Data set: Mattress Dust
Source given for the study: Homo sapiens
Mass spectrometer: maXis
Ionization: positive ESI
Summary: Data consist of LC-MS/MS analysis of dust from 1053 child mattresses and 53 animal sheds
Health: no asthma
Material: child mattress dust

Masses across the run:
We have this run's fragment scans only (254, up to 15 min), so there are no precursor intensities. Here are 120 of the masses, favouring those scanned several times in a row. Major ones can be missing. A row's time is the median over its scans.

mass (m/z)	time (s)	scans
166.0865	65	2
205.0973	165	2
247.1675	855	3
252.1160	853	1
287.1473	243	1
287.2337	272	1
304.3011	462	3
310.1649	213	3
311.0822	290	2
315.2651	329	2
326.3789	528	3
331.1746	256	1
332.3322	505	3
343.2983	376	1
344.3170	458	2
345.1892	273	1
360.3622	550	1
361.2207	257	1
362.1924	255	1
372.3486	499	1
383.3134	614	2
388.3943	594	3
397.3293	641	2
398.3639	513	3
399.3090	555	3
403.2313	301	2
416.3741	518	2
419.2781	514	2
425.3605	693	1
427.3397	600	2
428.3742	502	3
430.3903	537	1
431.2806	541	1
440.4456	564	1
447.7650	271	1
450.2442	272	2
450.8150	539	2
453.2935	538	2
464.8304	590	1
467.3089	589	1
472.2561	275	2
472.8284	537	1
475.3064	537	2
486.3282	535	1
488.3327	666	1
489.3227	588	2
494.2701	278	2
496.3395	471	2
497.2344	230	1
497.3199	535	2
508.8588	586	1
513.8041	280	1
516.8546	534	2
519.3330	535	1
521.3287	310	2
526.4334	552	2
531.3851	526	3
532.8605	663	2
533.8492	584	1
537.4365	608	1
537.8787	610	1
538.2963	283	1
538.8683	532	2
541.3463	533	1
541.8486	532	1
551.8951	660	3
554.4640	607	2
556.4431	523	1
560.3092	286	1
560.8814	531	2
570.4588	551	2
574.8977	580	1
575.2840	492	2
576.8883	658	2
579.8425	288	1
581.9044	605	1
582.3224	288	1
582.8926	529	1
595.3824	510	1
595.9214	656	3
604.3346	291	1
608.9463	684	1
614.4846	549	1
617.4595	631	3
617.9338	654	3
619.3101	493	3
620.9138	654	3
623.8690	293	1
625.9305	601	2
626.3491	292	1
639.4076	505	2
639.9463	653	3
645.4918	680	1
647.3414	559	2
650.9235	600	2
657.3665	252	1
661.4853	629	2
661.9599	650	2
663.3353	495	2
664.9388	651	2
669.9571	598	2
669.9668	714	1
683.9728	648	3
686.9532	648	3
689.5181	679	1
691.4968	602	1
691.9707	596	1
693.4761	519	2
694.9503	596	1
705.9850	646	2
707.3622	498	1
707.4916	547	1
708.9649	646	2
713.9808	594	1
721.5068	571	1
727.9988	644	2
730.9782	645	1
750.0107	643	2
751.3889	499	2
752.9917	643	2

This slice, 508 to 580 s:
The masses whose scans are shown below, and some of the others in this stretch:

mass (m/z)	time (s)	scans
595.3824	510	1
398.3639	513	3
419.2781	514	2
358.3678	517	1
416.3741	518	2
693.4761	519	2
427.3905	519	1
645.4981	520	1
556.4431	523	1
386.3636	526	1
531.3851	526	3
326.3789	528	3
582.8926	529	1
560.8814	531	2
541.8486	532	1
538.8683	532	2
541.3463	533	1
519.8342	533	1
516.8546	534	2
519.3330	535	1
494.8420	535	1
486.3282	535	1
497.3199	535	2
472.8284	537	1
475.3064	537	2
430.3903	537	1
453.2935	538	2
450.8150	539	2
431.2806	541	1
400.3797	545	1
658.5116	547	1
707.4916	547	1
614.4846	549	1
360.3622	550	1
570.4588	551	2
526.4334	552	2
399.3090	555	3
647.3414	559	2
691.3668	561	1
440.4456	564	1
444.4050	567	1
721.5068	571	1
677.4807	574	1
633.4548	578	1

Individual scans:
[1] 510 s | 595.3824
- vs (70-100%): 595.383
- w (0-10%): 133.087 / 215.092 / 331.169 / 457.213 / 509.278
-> Best ion formula, uncertain: C33H55O9+. A better scan would help confirm this.
Annotated peaks: 215.092 C10H15O5+; 509.278 C27H41O9+ (loss of C6H14); 595.383 C33H55O9+ (precursor)

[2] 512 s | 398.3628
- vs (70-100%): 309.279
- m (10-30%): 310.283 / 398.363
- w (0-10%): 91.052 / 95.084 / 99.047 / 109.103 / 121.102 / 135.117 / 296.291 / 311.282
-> [M]+ of C24H48NO3; a weak lead is CCCCCCCCC=CCCCCCCCC(=O)OCC[N+](C)(C)CCO or something close to it. Class: Fatty Acyls.
Annotated peaks: 309.279 C20H37O2+ (loss of C4H11NO); 398.363 C24H48NO3+ (precursor)

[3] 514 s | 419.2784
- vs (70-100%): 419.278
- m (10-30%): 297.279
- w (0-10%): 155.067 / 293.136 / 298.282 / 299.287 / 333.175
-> Best ion formula, uncertain: C23H40NaO5+. This ion alone may not settle the call.
Annotated peaks: 155.067 C6H12NaO3+; 293.136 C14H22NaO5+; 297.279 C19H37O2+; 419.278 C23H40NaO5+ (precursor)

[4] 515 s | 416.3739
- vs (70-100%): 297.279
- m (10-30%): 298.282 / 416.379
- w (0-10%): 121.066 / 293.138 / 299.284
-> Best ion formula, uncertain: C24H50NO4+.
Annotated peaks: 121.066 C8H9O+; 297.279 C19H37O2+
Ranked candidates for C24H50NO4 [M]+: 0.11 CCCCCCCCCCCCCCCCC(=O)OCC[N+](C)(CCO)CCO (in silico); 0.89 not listed

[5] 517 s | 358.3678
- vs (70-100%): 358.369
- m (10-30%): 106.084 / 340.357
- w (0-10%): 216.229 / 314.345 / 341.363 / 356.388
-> The ion is C22H48NO2+.

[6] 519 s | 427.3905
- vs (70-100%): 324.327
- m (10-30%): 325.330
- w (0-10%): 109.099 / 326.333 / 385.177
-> [M+H]+ of C25H50N2O3; a weak lead is carboxymethyl-dimethyl-[3-(octadecanoylamino)propyl]azanium, CCCCCCCCCCCCCCCCCC(=O)NCCC[N+](C)(C)CC(=O)[O-] or something close to it.
Annotated peaks: 324.327 C21H42NO+

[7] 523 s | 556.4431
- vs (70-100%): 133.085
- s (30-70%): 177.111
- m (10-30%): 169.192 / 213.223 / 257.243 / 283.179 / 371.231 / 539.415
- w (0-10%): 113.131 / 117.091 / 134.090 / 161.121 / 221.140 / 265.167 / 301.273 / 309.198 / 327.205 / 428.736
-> [M+NH4]+ of C28H58O9; a weak lead is Octaethylene glycol monododecyl ether, CCCCCCCCCCCCOCCOCCOCCOCCOCCOCCOCCOCCO or something close to it. Class: Organooxygen compounds.
Annotated peaks: 113.131 C8H17+; 117.091 C6H13O2+; 213.223 C14H29O+; 221.140 C10H21O5+; 301.273 C18H37O3+; 327.205 C14H31O8+; 371.231 C16H35O9+; 539.415 C28H59O9+ (loss of NH3)

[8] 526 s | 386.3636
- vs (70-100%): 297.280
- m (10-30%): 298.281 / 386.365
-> Best ion formula, uncertain: C23H48NO3+. A better scan would help confirm this.
Annotated peaks: 297.280 C19H37O2+ (loss of C4H11NO); 386.365 C23H48NO3+ (precursor)

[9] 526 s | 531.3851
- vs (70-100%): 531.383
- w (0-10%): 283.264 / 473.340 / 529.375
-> Likely formula C27H56O8 ([M+Na]+, ion C27H56NaO8+). This ion alone may not settle the call.
Annotated peaks: 283.264 C18H35O2+; 473.340 C24H50NaO7+ (loss of C3H6O); 531.383 C27H56NaO8+ (precursor)

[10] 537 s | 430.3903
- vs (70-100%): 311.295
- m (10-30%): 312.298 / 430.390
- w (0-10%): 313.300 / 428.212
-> [M]+ of C25H52NO4; a weak lead is bis(2-hydroxyethyl)-methyl-(2-octadecanoyloxyethyl)azanium, CCCCCCCCCCCCCCCCCC(=O)OCC[N+](C)(CCO)CCO or something close to it.
Annotated peaks: 311.295 C20H39O2+; 430.390 C25H52NO4+ (precursor)

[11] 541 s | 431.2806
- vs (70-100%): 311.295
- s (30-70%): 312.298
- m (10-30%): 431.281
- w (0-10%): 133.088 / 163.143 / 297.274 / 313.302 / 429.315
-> Best ion formula, uncertain: C26H39O5+. A better scan would help confirm this.

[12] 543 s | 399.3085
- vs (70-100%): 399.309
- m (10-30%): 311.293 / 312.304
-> [M+Na]+ of C21H44O5; a weak lead is 2-[2-[2-(2-tridecan-7-yloxyethoxy)ethoxy]ethoxy]ethanol, CCCCCCC(CCCCCC)OCCOCCOCCOCCO or something close to it. Class: Organooxygen compounds. This ion alone may not settle the call.
Annotated peaks: 311.293 C20H39O2+; 399.309 C21H44NaO5+ (precursor)

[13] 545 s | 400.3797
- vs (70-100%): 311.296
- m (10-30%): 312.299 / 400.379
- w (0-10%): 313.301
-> [M]+ of C24H50NO3; a weak lead is 2-hydroxyethyl-dimethyl-(2-octadecanoyloxyethyl)azanium, CCCCCCCCCCCCCCCCCC(=O)OCC[N+](C)(C)CCO or something close to it.
Annotated peaks: 311.296 C20H39O2+ (loss of C4H11NO); 400.379 C24H50NO3+ (precursor)

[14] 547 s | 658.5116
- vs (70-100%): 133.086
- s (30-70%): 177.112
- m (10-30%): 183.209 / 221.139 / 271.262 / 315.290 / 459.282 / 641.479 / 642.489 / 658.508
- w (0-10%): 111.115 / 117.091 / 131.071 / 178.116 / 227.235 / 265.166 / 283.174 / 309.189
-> [M+NH4]+ of C33H68O11; a weak lead is C13-Alcohol-10-ethoxylate, CCCCCCCCCCCCCOCCOCCOCCOCCOCCOCCOCCOCCOCCOCCO or something close to it.
Annotated peaks: 111.115 C8H15+; 117.091 C6H13O2+; 131.071 C6H11O3+; 183.209 C13H27+; 221.139 C10H21O5+; 227.235 C15H31O+; 265.166 C12H25O6+; 271.262 C17H35O2+; 283.174 C12H27O7+; 309.189 C14H29O7+; 315.290 C19H39O3+; 459.282 C20H43O11+; 641.479 C33H69O11+ (loss of NH3); 658.508 C33H72NO11+ (precursor)
Ranked candidates for C33H68O11 [M+NH4]+: 0.41 C13-Alcohol-10-ethoxylate, CCCCCCCCCCCCCOCCOCCOCCOCCOCCOCCOCCOCCOCCOCCO; 0.04 CC(C)CCCCCCCCCCOCCOCCOCCOCCOCCOCCOCCOCCOCCOCCO; 0.55 not listed

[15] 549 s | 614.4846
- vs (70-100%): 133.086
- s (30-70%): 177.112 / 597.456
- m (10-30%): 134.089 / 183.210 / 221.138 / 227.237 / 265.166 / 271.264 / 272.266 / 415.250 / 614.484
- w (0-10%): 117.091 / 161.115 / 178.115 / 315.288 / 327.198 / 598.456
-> [M+NH4]+ of C31H64O10; a weak lead is CCCCCCCCCCCCCOCCOCCOCCOCCOCCOCCOCCOCCOCCO or something close to it.
Annotated peaks: 117.091 C6H13O2+; 161.115 C8H17O3+; 183.210 C13H27+; 221.138 C10H21O5+; 227.237 C15H31O+; 265.166 C12H25O6+; 271.264 C17H35O2+; 315.288 C19H39O3+; 415.250 C18H39O10+; 597.456 C31H65O10+ (loss of NH3); 598.456 C30H64NO10+ (loss of CH4); 614.484 C31H68NO10+ (precursor)
Ranked candidates for C31H64O10 [M+NH4]+: 0.37 CCCCCCCCCCCCCOCCOCCOCCOCCOCCOCCOCCOCCOCCO; 0.06 CC(C)CCCCCCCCCCOCCOCCOCCOCCOCCOCCOCCOCCOCCO; 0.04 CCCCCCCCCCC(C)COCCOCCOCCOCCOCCOCCOCCOCCOCCO; 0.53 not listed

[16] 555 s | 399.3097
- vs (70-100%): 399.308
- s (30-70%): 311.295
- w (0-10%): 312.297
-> [M+Na]+ of C21H44O5; a weak lead is 2-[2-[2-(2-tridecan-7-yloxyethoxy)ethoxy]ethoxy]ethanol, CCCCCCC(CCCCCC)OCCOCCOCCOCCO or something close to it. This ion alone may not settle the call.
Annotated peaks: 311.295 C20H39O2+; 399.308 C21H44NaO5+ (precursor)

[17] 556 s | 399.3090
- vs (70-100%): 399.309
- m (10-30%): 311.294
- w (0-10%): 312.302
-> [M+Na]+ of C21H44O5; a weak lead is 2-[2-[2-(2-tridecan-7-yloxyethoxy)ethoxy]ethoxy]ethanol, CCCCCCC(CCCCCC)OCCOCCOCCOCCO or something close to it. This ion alone may not settle the call.
Annotated peaks: 311.294 C20H39O2+; 399.309 C21H44NaO5+ (precursor)

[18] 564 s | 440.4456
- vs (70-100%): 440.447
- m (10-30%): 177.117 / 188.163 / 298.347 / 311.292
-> Best ion formula, uncertain: C28H58NO2+.
Annotated peaks: 188.163 C10H22NO2+; 298.347 C20H44N+; 311.292 C20H39O2+; 440.447 C28H58NO2+ (precursor)

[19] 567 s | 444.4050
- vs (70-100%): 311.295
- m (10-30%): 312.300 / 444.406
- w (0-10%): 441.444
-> Best ion formula, uncertain: C26H54NO4+. A better scan would help confirm this.
Annotated peaks: 311.295 C20H39O2+; 444.406 C26H54NO4+ (precursor)

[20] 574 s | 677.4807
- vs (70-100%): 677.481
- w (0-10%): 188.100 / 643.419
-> The ion is C34H70NaO11+. This ion alone may not settle the call.

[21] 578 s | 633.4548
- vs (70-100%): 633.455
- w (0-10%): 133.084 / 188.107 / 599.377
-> The ion is C32H66NaO10+. This ion alone may not settle the call.

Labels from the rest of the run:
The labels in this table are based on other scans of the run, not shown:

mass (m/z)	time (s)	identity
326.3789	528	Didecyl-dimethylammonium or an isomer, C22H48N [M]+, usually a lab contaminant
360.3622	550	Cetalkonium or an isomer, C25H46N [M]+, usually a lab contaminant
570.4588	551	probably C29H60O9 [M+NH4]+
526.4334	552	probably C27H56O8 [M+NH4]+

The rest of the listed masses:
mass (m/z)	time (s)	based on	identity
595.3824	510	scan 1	tentatively C33H55O9+
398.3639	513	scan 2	tentatively CCCCCCCCC=CCCCCCCCC(=O)OCC[N+](C)(C)CCO or an isomer, C24H48NO3 [M]+, usually a lab contaminant
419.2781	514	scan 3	tentatively C23H40NaO5+
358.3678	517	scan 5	probably C22H48NO2+
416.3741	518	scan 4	tentatively C24H50NO4+
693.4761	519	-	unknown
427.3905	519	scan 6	tentatively carboxymethyl-dimethyl-[3-(octadecanoylamino)propyl]azanium or an isomer, C25H50N2O3 [M+H]+, usually a lab contaminant
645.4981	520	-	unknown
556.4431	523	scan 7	tentatively Octaethylene glycol monododecyl ether or an isomer, C28H58O9 [M+NH4]+, usually a lab contaminant
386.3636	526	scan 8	tentatively C23H48NO3+
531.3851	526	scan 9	probably C27H56O8 [M+Na]+
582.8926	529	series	likely an ethoxylated polymer, one of a series 44.026 Da apart in neutral mass
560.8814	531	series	likely an ethoxylated polymer, one of a series 44.026 Da apart in neutral mass
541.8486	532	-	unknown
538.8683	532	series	likely an ethoxylated polymer, one of a series 44.026 Da apart in neutral mass
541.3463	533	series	likely an ethoxylated polymer, one of a series 44.026 Da apart in neutral mass
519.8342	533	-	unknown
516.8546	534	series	likely an ethoxylated polymer, one of a series 44.026 Da apart in neutral mass
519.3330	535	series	likely an ethoxylated polymer, one of a series 44.026 Da apart in neutral mass
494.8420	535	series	likely an ethoxylated polymer, one of a series 44.026 Da apart in neutral mass
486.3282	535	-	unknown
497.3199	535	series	likely an ethoxylated polymer, one of a series 44.026 Da apart in neutral mass
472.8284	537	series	likely an ethoxylated polymer, one of a series 44.026 Da apart in neutral mass
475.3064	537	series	likely an ethoxylated polymer, one of a series 44.026 Da apart in neutral mass
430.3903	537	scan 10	tentatively bis(2-hydroxyethyl)-methyl-(2-octadecanoyloxyethyl)azanium or an isomer, C25H52NO4 [M]+, usually a lab contaminant
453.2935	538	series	likely an ethoxylated polymer, one of a series 44.026 Da apart in neutral mass
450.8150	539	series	likely an ethoxylated polymer, one of a series 44.026 Da apart in neutral mass
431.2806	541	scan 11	tentatively C26H39O5+, in a PEG-type series, so probably a contaminant
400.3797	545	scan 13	tentatively 2-hydroxyethyl-dimethyl-(2-octadecanoyloxyethyl)azanium or an isomer, C24H50NO3 [M]+, usually a lab contaminant
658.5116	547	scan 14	tentatively C13-Alcohol-10-ethoxylate or an isomer, C33H68O11 [M+NH4]+, usually a lab contaminant
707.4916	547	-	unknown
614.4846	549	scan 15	tentatively CCCCCCCCCCCCCOCCOCCOCCOCCOCCOCCOCCOCCOCCO or an isomer, C31H64O10 [M+NH4]+, usually a lab contaminant
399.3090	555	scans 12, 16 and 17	tentatively 2-[2-[2-(2-tridecan-7-yloxyethoxy)ethoxy]ethoxy]ethanol or an isomer, C21H44O5 [M+Na]+, usually a lab contaminant
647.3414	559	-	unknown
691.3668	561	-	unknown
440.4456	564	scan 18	tentatively C28H58NO2+
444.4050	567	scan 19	tentatively C26H54NO4+
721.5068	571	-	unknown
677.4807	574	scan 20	probably C34H70NaO11+
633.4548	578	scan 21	probably C32H66NaO10+